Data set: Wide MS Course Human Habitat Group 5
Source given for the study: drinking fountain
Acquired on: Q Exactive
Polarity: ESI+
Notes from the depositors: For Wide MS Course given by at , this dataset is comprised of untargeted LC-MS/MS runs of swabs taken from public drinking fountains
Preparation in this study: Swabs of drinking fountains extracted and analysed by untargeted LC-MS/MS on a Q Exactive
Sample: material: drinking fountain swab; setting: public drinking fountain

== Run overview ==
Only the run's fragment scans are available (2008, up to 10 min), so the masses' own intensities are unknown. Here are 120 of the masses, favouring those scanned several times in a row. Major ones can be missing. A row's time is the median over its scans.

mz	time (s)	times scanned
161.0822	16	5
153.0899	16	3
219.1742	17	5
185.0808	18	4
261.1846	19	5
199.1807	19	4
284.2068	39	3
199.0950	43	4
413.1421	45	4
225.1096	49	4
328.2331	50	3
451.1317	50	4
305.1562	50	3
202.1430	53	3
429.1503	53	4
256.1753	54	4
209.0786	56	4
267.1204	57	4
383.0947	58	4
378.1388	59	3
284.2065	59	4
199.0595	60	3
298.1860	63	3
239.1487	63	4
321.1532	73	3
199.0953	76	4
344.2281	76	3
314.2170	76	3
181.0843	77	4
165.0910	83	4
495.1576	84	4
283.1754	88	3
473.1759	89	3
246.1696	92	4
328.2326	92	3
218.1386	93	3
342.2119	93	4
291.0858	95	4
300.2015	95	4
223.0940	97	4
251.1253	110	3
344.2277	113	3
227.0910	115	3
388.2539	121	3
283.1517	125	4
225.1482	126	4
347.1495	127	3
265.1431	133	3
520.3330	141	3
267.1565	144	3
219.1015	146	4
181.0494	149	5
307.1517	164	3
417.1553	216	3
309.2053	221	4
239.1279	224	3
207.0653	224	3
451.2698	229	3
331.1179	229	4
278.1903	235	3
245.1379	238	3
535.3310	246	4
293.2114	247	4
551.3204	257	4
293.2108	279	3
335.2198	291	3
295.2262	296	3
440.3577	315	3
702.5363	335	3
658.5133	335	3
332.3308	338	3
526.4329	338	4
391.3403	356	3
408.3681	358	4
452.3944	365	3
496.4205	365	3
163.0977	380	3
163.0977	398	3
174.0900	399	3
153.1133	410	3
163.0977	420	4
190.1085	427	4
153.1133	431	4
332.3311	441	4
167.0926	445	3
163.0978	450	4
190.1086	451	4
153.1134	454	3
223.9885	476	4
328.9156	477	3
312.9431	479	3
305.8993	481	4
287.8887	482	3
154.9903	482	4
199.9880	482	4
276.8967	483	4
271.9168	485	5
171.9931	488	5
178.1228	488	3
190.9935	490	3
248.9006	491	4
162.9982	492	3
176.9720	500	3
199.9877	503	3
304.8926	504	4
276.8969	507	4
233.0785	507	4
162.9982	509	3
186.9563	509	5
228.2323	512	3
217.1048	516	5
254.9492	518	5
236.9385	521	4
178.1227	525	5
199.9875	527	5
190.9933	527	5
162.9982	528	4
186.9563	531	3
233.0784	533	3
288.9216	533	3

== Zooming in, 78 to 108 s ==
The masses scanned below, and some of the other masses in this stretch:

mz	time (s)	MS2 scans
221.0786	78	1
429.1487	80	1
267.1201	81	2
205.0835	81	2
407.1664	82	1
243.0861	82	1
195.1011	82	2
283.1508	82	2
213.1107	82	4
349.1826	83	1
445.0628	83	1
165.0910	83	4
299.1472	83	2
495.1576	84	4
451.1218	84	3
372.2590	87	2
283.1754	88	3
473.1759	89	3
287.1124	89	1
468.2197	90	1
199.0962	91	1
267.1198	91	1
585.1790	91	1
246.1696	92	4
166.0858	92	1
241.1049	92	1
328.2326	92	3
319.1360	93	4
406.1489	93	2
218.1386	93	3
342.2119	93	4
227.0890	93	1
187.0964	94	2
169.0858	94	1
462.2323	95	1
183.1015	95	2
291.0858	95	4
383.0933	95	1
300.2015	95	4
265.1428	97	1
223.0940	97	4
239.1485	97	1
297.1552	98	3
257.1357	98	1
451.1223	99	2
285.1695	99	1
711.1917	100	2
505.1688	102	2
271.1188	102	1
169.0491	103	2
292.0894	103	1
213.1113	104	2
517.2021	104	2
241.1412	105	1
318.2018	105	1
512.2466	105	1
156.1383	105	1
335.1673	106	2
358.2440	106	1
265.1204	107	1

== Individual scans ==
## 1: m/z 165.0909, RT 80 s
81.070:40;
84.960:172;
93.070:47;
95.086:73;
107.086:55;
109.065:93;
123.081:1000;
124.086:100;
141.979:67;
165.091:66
C10H13O2+; most likely C10H12O2 as [M+H]+. No structure assigned.
Peak assignments: 81.070 = C6H9+ loss of C4H4O2; 93.070 = C7H9+ loss of C3H4O2; 95.086 = C7H11+ loss of C3H2O2; 107.086 = C8H11+ loss of C2H2O2; 109.065 = C7H9O+ loss of C3H4O; 123.081 = C8H11O+ loss of C2H2O; 165.091 = C10H13O2+ (precursor)

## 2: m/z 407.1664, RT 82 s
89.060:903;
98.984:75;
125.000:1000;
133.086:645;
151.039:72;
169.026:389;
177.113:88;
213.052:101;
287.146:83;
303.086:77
Low-mass fragments fit 89.060 C4H9O2+. Commonly read as 89.060 (polyethylene glycol unit), though other structures fit.

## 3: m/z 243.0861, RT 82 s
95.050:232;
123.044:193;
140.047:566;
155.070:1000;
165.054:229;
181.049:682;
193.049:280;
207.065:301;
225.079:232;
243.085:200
[M+H]+ of C11H14O6; best candidate, uncertain: 2,3-dihydroxy-1-(4-hydroxy-3,5-dimethoxyphenyl)propan-1-one, COc1cc(C(=O)C(O)CO)cc(OC)c1O.
Peak assignments: 95.050 = C6H7O+; 123.044 = C7H7O2+; 140.047 = C7H8O3+•; 155.070 = C8H11O3+ loss of C3H4O3; 165.054 = C9H9O3+ loss of C2H6O3; 181.049 = C9H9O4+ loss of C2H6O2; 193.049 = C10H9O4+; 207.065 = C11H11O4+ loss of 2 H2O; 243.085 = C11H15O6+ (precursor)
Possible structures for C11H14O6 [M+H]+ (probability): 2,3-dihydroxy-1-(4-hydroxy-3,5-dimethoxyphenyl)propan-1-one, COc1cc(C(=O)C(O)CO)cc(OC)c1O 60%; methyl 2-hydroxy-2-(4-hydroxy-3,5-dimethoxyphenyl)acetate, COC(=O)C(O)c1cc(OC)c(O)c(OC)c1 3%; other 37%

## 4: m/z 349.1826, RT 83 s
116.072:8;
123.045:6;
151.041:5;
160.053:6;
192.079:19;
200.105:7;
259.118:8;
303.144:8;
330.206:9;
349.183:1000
The ion is C14H30NaO8+. Another ion of the same compound would help confirm this.

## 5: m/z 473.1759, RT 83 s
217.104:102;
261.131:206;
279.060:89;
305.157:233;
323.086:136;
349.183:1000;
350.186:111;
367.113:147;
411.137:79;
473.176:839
C16H35NaO12P+; most likely C16H35O12P as [M+Na]+. No structure assigned.
Peak assignments: 217.104 = C8H18NaO5+; 261.131 = C10H22NaO6+; 279.060 = C8H17NaO7P+; 305.157 = C12H26NaO7+; 323.086 = C10H21NaO8P+; 349.183 = C14H30NaO8+; 367.113 = C12H25NaO9P+; 473.176 = C16H35NaO12P+ (precursor)
Possible structures for C16H35O12P [M+Na]+ (probability): O=P(O)(O)OCCOCCOCCOCCOCCOCCOCCOCCO (in silico) 14%; other 86%

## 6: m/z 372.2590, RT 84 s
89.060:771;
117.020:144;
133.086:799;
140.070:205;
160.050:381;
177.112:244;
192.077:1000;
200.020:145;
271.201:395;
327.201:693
The ion is C16H38NO8+. A better scan would help confirm this.
Peak assignments: 89.060 = C4H9O2+; 177.112 = C8H17O4+; 327.201 = C14H31O8+ loss of C2H7N

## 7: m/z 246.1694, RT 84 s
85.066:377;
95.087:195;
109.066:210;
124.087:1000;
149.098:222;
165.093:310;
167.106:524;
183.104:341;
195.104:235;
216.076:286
The ion is C12H24NO4+. A better scan would help confirm this.

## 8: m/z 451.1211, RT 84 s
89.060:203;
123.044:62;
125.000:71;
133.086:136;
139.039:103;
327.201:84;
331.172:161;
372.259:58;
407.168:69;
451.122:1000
Low-mass fragments fit 123.044 C7H7O2+, 89.060 C4H9O2+. Commonly read as 89.060 (polyethylene glycol unit), though other structures fit.

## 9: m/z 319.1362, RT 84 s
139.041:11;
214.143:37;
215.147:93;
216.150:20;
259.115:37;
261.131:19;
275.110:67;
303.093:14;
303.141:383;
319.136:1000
C12H24NaO8+; most likely C12H24O8 as [M+Na]+. No structure assigned.

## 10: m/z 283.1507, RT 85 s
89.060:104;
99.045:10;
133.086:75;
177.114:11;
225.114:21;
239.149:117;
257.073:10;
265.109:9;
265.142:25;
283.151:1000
C13H24NaO5+; most likely C13H24O5 as [M+Na]+. No structure assigned. A better scan would help confirm this.
Peak assignments: 89.060 = C4H9O2+; 265.142 = C13H22NaO4+ loss of H2O; 283.151 = C13H24NaO5+ (precursor)

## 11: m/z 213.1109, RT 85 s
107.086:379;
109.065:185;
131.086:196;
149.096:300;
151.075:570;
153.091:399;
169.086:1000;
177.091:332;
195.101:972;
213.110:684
Neutral losses: H2O to 195.101, 2 H2O to 177.091, C2H4O2 to 153.091, CH2O2 + H2O to 149.096. Ranked ion formulas (unconfirmed): C11H17O4+, score 0.88. Assuming C11H17O4+: assigned ions: 195.101 C11H15O3+, 177.091 C11H13O2+, 169.086 C9H13O3+, 153.091 C9H13O2+, 151.075 C9H11O2+, 149.096 C10H13O+, 131.086 C10H11+, 109.065 C7H9O+, 107.086 C8H11+.

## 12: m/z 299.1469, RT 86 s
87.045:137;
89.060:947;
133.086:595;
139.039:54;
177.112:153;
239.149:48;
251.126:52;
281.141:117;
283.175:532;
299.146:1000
Tentative composition C13H24NaO6+. A better scan would help confirm this.
Peak assignments: 87.045 = C4H7O2+; 89.060 = C4H9O2+; 139.039 = C7H7O3+; 177.112 = C8H17O4+; 239.149 = C10H23O6+ loss of C3HNa; 251.126 = C12H20NaO4+ loss of CH4O2; 299.146 = C13H24NaO6+ (precursor)

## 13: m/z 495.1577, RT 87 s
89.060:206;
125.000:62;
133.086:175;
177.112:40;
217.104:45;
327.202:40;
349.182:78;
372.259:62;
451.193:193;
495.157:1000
Appears at about the same time as scan 5, and the two masses fit one molecule, C16H35O12P, as [M+Na]+ there and [M+2Na-H]+ here. From this scan alone: Low-mass fragments fit 89.060 C4H9O2+. Commonly read as 89.060 (polyethylene glycol unit), though other structures fit.

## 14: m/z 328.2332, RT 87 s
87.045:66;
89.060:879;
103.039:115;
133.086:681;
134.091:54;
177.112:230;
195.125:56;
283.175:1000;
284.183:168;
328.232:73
[M+NH4]+ of C14H30O7; best candidate, uncertain: CCOCCOCCOCCOCCOCCOCCO.
Peak assignments: 87.045 = C4H7O2+; 89.060 = C4H9O2+; 103.039 = C4H7O3+; 177.112 = C8H17O4+; 283.175 = C12H27O7+ loss of C2H7N; 328.232 = C14H34NO7+ (precursor)
Possible structures for C14H30O7 [M+NH4]+ (probability): CCOCCOCCOCCOCCOCCOCCO 61%; other 39%

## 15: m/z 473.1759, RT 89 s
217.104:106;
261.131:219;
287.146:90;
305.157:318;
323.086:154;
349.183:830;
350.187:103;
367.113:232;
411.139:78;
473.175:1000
C16H35NaO12P+; most likely C16H35O12P as [M+Na]+. No structure assigned.
Peak assignments: 217.104 = C8H18NaO5+; 261.131 = C10H22NaO6+; 287.146 = C12H24NaO6+; 305.157 = C12H26NaO7+; 323.086 = C10H21NaO8P+; 349.183 = C14H30NaO8+; 367.113 = C12H25NaO9P+; 411.139 = C14H29NaO10P+ loss of C2H6O2; 473.175 = C16H35NaO12P+ (precursor)
Possible structures for C16H35O12P [M+Na]+ (probability): O=P(O)(O)OCCOCCOCCOCCOCCOCCOCCOCCO (in silico) 14%; other 86%

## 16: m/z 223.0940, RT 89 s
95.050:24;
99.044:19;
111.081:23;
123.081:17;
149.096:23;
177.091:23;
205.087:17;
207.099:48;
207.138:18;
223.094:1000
Tentative composition C10H16NaO4+.

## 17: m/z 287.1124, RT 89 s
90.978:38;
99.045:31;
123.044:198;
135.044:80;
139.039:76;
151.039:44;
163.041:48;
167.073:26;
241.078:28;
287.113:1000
Tentative composition C13H19O7+.
Peak assignments: 123.044 = C7H7O2+; 135.044 = C8H7O2+; 139.039 = C7H7O3+; 151.039 = C8H7O3+; 287.113 = C13H19O7+ (precursor)

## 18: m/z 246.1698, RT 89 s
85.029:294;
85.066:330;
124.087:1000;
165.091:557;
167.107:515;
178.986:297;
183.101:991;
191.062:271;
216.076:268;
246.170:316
The ion is C12H24NO4+. A better scan would help confirm this.

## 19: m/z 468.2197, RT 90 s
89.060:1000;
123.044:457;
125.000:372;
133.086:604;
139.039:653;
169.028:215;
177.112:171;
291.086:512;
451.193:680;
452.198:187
Comes out with scan 5, and together they fit one molecule, C16H35O12P, as [M+Na]+ there and [M+NH4]+ here. So this ion is probably C16H39NO12P+.
Peak assignments: 89.060 = C4H9O2+; 123.044 = C7H7O2+; 125.000 = C2H6O4P+; 139.039 = C7H7O3+; 177.112 = C8H17O4+; 451.193 = C16H36O12P+ loss of NH3

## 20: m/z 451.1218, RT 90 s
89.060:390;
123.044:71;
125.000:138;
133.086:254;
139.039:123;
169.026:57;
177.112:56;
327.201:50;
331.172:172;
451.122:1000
Low-mass fragments fit 123.044 C7H7O2+, 89.060 C4H9O2+. Commonly read as 89.060 (polyethylene glycol unit), though other structures fit.

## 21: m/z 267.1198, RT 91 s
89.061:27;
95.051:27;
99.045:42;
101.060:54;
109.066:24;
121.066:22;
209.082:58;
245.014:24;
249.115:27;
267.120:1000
Tentative composition C12H20NaO5+.

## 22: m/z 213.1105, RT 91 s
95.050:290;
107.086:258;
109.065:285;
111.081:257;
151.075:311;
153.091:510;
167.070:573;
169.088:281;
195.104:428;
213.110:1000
Tentative composition C9H18NaO4+. The call may need more than this one scan.

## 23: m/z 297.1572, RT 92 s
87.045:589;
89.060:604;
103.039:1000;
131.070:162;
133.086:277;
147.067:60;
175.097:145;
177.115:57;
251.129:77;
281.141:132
Elutes with scan 9, and the two masses fit one molecule, C12H24O8, as [M+Na]+ there and [M+H]+ here. Going by this scan only: Likely magnesium adduct ion: MgC17H23NO2+.

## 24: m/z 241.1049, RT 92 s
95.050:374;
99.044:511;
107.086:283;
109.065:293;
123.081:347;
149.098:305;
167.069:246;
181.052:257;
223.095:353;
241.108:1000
Tentative composition C12H17O5+.

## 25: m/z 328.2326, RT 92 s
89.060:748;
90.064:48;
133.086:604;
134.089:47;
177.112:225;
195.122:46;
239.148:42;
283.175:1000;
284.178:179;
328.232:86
[M+NH4]+ of C14H30O7; best candidate, uncertain: CCOCCOCCOCCOCCOCCOCCO.
Peak assignments: 89.060 = C4H9O2+; 177.112 = C8H17O4+; 195.122 = C8H19O5+; 239.148 = C10H23O6+ loss of C4H11NO; 283.175 = C12H27O7+ loss of C2H7N; 328.232 = C14H34NO7+ (precursor)
Possible structures for C14H30O7 [M+NH4]+ (probability): CCOCCOCCOCCOCCOCCOCCO 62%; other 38%

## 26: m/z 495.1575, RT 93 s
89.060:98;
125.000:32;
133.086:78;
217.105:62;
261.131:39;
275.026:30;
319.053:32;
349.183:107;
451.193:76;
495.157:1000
Appears at about the same time as scan 5, and together they fit one molecule, C16H35O12P, as [M+Na]+ there and [M+2Na-H]+ here. From this scan alone: Low-mass fragments fit 89.060 C4H9O2+. Commonly read as 89.060 (polyethylene glycol unit), though other structures fit.

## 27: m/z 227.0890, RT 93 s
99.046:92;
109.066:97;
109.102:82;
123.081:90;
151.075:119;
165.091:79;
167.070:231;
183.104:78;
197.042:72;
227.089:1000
The ion is C9H16NaO5+. Another ion of the same compound would help confirm this.

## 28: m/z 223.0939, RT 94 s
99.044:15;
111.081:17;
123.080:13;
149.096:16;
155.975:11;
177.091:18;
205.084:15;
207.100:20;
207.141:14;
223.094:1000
Tentative composition C10H16NaO4+.

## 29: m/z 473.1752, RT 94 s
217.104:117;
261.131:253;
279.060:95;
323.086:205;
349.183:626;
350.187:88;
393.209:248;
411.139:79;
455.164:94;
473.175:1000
C16H35NaO12P+; most likely C16H35O12P as [M+Na]+. No structure assigned.
Peak assignments: 217.104 = C8H18NaO5+; 261.131 = C10H22NaO6+; 279.060 = C8H17NaO7P+; 323.086 = C10H21NaO8P+; 349.183 = C14H30NaO8+; 393.209 = C16H34NaO9+ loss of HPO3; 411.139 = C14H29NaO10P+ loss of C2H6O2; 455.164 = C16H33NaO11P+ loss of H2O; 473.175 = C16H35NaO12P+ (precursor)
Possible structures for C16H35O12P [M+Na]+ (probability): O=P(O)(O)OCCOCCOCCOCCOCCOCCOCCOCCO (in silico) 14%; other 86%

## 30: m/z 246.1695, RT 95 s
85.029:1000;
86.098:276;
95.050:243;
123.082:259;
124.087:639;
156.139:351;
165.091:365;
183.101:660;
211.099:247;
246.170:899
The ion is C12H24NO4+. A better scan would help confirm this.

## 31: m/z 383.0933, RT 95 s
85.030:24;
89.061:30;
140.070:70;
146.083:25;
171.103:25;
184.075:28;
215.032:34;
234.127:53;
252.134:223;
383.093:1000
Tentative composition C15H20NaO10+. A better scan would help confirm this.

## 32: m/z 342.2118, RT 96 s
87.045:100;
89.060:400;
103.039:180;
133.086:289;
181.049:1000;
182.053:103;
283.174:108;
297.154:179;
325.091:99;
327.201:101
Tentative composition C14H32NO8+.
Peak assignments: 87.045 = C4H7O2+; 89.060 = C4H9O2+; 103.039 = C4H7O3+; 181.049 = C9H9O4+; 283.174 = C12H27O7+ loss of C2H5NO; 297.154 = C12H25O8+ loss of C2H7N

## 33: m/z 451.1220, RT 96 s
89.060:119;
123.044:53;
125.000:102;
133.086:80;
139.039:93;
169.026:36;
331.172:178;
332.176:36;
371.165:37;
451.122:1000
Neutral losses: SO3 to 371.165. Low-mass fragments fit 123.044 C7H7O2+, 89.060 C4H9O2+. Commonly read as 89.060 (polyethylene glycol unit), though other structures fit.

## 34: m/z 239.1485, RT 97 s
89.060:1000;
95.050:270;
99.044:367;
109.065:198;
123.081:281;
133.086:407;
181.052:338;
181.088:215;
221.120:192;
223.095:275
Tentative composition C10H23O6+.

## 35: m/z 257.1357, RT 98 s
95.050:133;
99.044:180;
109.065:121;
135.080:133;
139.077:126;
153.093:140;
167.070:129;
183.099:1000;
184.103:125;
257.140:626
No confident match or formula.

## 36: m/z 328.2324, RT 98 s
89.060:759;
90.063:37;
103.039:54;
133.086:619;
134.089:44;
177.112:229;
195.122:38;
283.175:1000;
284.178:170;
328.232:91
[M+NH4]+ of C14H30O7; best candidate, uncertain: CCOCCOCCOCCOCCOCCOCCO. Likely class: Organooxygen compounds.
Peak assignments: 89.060 = C4H9O2+; 103.039 = C4H7O3+; 177.112 = C8H17O4+; 283.175 = C12H27O7+ loss of C2H7N; 328.232 = C14H34NO7+ (precursor)
Possible structures for C14H30O7 [M+NH4]+ (probability): CCOCCOCCOCCOCCOCCOCCO 62%; other 38%

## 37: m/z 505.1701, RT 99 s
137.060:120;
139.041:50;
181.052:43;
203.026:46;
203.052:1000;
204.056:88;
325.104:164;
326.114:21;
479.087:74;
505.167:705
Tentatively Hovetrichoside A, COc1cc(C(CO)C(OC2OC(CO)C(O)C(O)C2O)c2ccc(O)c(OC)c2)ccc1O or a related isomer (C23H30O11, [M+Na]+). Likely class: Stilbenes.
Peak assignments: 137.060 = C8H9O2+; 203.052 = C6H12NaO6+; 325.104 = C17H18NaO5+; 505.167 = C23H30NaO11+ (precursor)

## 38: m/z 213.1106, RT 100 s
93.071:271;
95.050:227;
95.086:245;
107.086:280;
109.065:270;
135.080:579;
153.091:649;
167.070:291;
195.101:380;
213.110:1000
Neutral losses: H2O to 195.101, C2H6O to 167.070, C2H4O2 to 153.091. Low-mass fragments fit 135.080 C9H11O+, 109.065 C7H9O+, 107.086 C8H11+, 95.086 C7H11+, 95.050 C6H7O+.

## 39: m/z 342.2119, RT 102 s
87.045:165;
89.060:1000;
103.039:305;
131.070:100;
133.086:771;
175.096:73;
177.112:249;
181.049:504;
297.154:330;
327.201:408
Tentative composition C14H32NO8+.
Peak assignments: 87.045 = C4H7O2+; 89.060 = C4H9O2+; 103.039 = C4H7O3+; 131.070 = C6H11O3+; 175.096 = C8H15O4+; 177.112 = C8H17O4+; 181.049 = C9H9O4+; 297.154 = C12H25O8+ loss of C2H7N

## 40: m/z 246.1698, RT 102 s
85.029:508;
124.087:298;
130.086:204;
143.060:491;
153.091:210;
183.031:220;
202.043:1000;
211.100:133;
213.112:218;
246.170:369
The ion is C12H24NO4+. Much of the strong signal is not assigned to this ion.

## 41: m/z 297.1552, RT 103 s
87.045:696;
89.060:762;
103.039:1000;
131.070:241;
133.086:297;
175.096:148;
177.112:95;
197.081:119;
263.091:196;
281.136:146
This mass peaks at the same time as that of scan 9, and the two masses fit one molecule, C12H24O8, as [M+Na]+ there and [M+H]+ here. Going by this scan only: Likely magnesium adduct ion: MgC17H23NO2+.

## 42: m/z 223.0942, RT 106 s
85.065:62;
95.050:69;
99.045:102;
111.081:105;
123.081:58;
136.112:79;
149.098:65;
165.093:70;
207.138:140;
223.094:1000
Tentative composition C10H16NaO4+.
Peak assignments: 85.065 = C5H9O+; 95.050 = C6H7O+; 99.045 = C5H7O2+; 111.081 = C7H11O+; 123.081 = C8H11O+; 223.094 = C10H16NaO4+ (precursor)

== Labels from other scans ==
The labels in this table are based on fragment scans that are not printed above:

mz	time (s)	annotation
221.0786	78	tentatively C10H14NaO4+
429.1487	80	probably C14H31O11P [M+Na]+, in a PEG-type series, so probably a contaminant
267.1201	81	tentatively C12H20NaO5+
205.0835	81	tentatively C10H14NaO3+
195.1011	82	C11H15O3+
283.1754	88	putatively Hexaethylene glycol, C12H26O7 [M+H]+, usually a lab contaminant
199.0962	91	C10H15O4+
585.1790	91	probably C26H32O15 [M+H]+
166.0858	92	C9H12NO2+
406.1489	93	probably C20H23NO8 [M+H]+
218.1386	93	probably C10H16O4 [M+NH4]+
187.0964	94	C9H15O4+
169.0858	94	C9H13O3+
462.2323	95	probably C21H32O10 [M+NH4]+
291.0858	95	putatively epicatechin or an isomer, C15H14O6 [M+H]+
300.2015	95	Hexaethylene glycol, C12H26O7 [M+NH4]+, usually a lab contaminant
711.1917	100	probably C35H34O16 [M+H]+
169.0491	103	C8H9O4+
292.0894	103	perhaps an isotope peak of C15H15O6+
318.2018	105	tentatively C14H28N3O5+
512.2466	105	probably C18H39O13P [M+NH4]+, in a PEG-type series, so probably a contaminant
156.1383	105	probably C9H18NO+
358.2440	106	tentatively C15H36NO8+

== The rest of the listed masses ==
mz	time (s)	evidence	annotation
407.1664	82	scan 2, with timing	probably [M+H]+ of the molecule that gives 429.1487 (C14H31O11P), in a PEG-type series, so probably a contaminant
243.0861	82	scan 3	tentatively 2,3-dihydroxy-1-(4-hydroxy-3,5-dimethoxyphenyl)propan-1-one, C11H14O6 [M+H]+
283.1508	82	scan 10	probably C13H24O5 [M+Na]+
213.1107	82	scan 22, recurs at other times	tentatively C9H18NaO4+ (perhaps background, or a peak's tail)
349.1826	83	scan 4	probably C14H30NaO8+
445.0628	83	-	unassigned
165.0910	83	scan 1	probably C10H12O2 [M+H]+
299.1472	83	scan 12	tentatively C13H24NaO6+
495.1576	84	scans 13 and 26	unassigned
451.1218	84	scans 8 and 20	unassigned
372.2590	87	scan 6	probably C16H38NO8+, in a PEG-type series, so probably a contaminant
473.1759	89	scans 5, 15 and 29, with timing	probably [M+Na]+ of the molecule that gives 468.2197 (C16H35O12P), in a PEG-type series, so probably a contaminant
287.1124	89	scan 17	tentatively C13H19O7+
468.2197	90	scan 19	probably C16H35O12P [M+NH4]+, in a PEG-type series, so probably a contaminant
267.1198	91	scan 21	tentatively C12H20NaO5+
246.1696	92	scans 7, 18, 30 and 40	probably C12H24NO4+
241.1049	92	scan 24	tentatively C12H17O5+
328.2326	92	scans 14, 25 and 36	tentatively CCOCCOCCOCCOCCOCCOCCO, C14H30O7 [M+NH4]+, usually a lab contaminant
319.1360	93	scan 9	probably C12H24O8 [M+Na]+
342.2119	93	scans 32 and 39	tentatively C14H32NO8+
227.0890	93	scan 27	probably C9H16NaO5+
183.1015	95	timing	probably [M+H-H2O]+ of the molecule that gives 218.1386 (C10H16O4)
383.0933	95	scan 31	tentatively C15H20NaO10+
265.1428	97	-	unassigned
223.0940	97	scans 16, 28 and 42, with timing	probably [M+Na]+ of the molecule that gives 218.1386 (C10H16O4)
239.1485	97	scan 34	tentatively C10H23O6+
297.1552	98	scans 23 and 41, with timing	probably [M+H]+ of the molecule that gives 319.1360 (C12H24O8)
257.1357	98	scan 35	unassigned
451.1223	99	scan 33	unassigned
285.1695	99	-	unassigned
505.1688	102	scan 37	tentatively Hovetrichoside A or an isomer, C23H30O11 [M+Na]+
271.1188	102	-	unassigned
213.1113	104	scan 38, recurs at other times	unassigned (perhaps background, or a peak's tail)
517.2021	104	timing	probably [M+Na]+ of the molecule that gives 512.2466 (C18H39O13P), in a PEG-type series, so probably a contaminant
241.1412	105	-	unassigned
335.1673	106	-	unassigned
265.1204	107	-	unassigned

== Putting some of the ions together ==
- At 80 s, 2 masses probably come from one molecule, C14H31O11P, in a PEG-type series, so probably a contaminant: 429.1487 [M+Na]+ and 407.1664 [M+H]+.
- At 90 s, 2 masses probably come from one molecule, C16H35O12P, in a PEG-type series, so probably a contaminant: 468.2197 [M+NH4]+ and 473.1759 [M+Na]+.
- At 93 s, 2 masses probably come from one molecule, C12H24O8: 319.1360 [M+Na]+ and 297.1552 [M+H]+.
- At 93 s, 3 masses probably come from one molecule, C10H16O4: 218.1386 [M+NH4]+, 223.0940 [M+Na]+ and 183.1015 [M+H-H2O]+.
- At 105 s, 2 masses probably come from one molecule, C18H39O13P, in a PEG-type series, so probably a contaminant: 512.2466 [M+NH4]+ and 517.2021 [M+Na]+.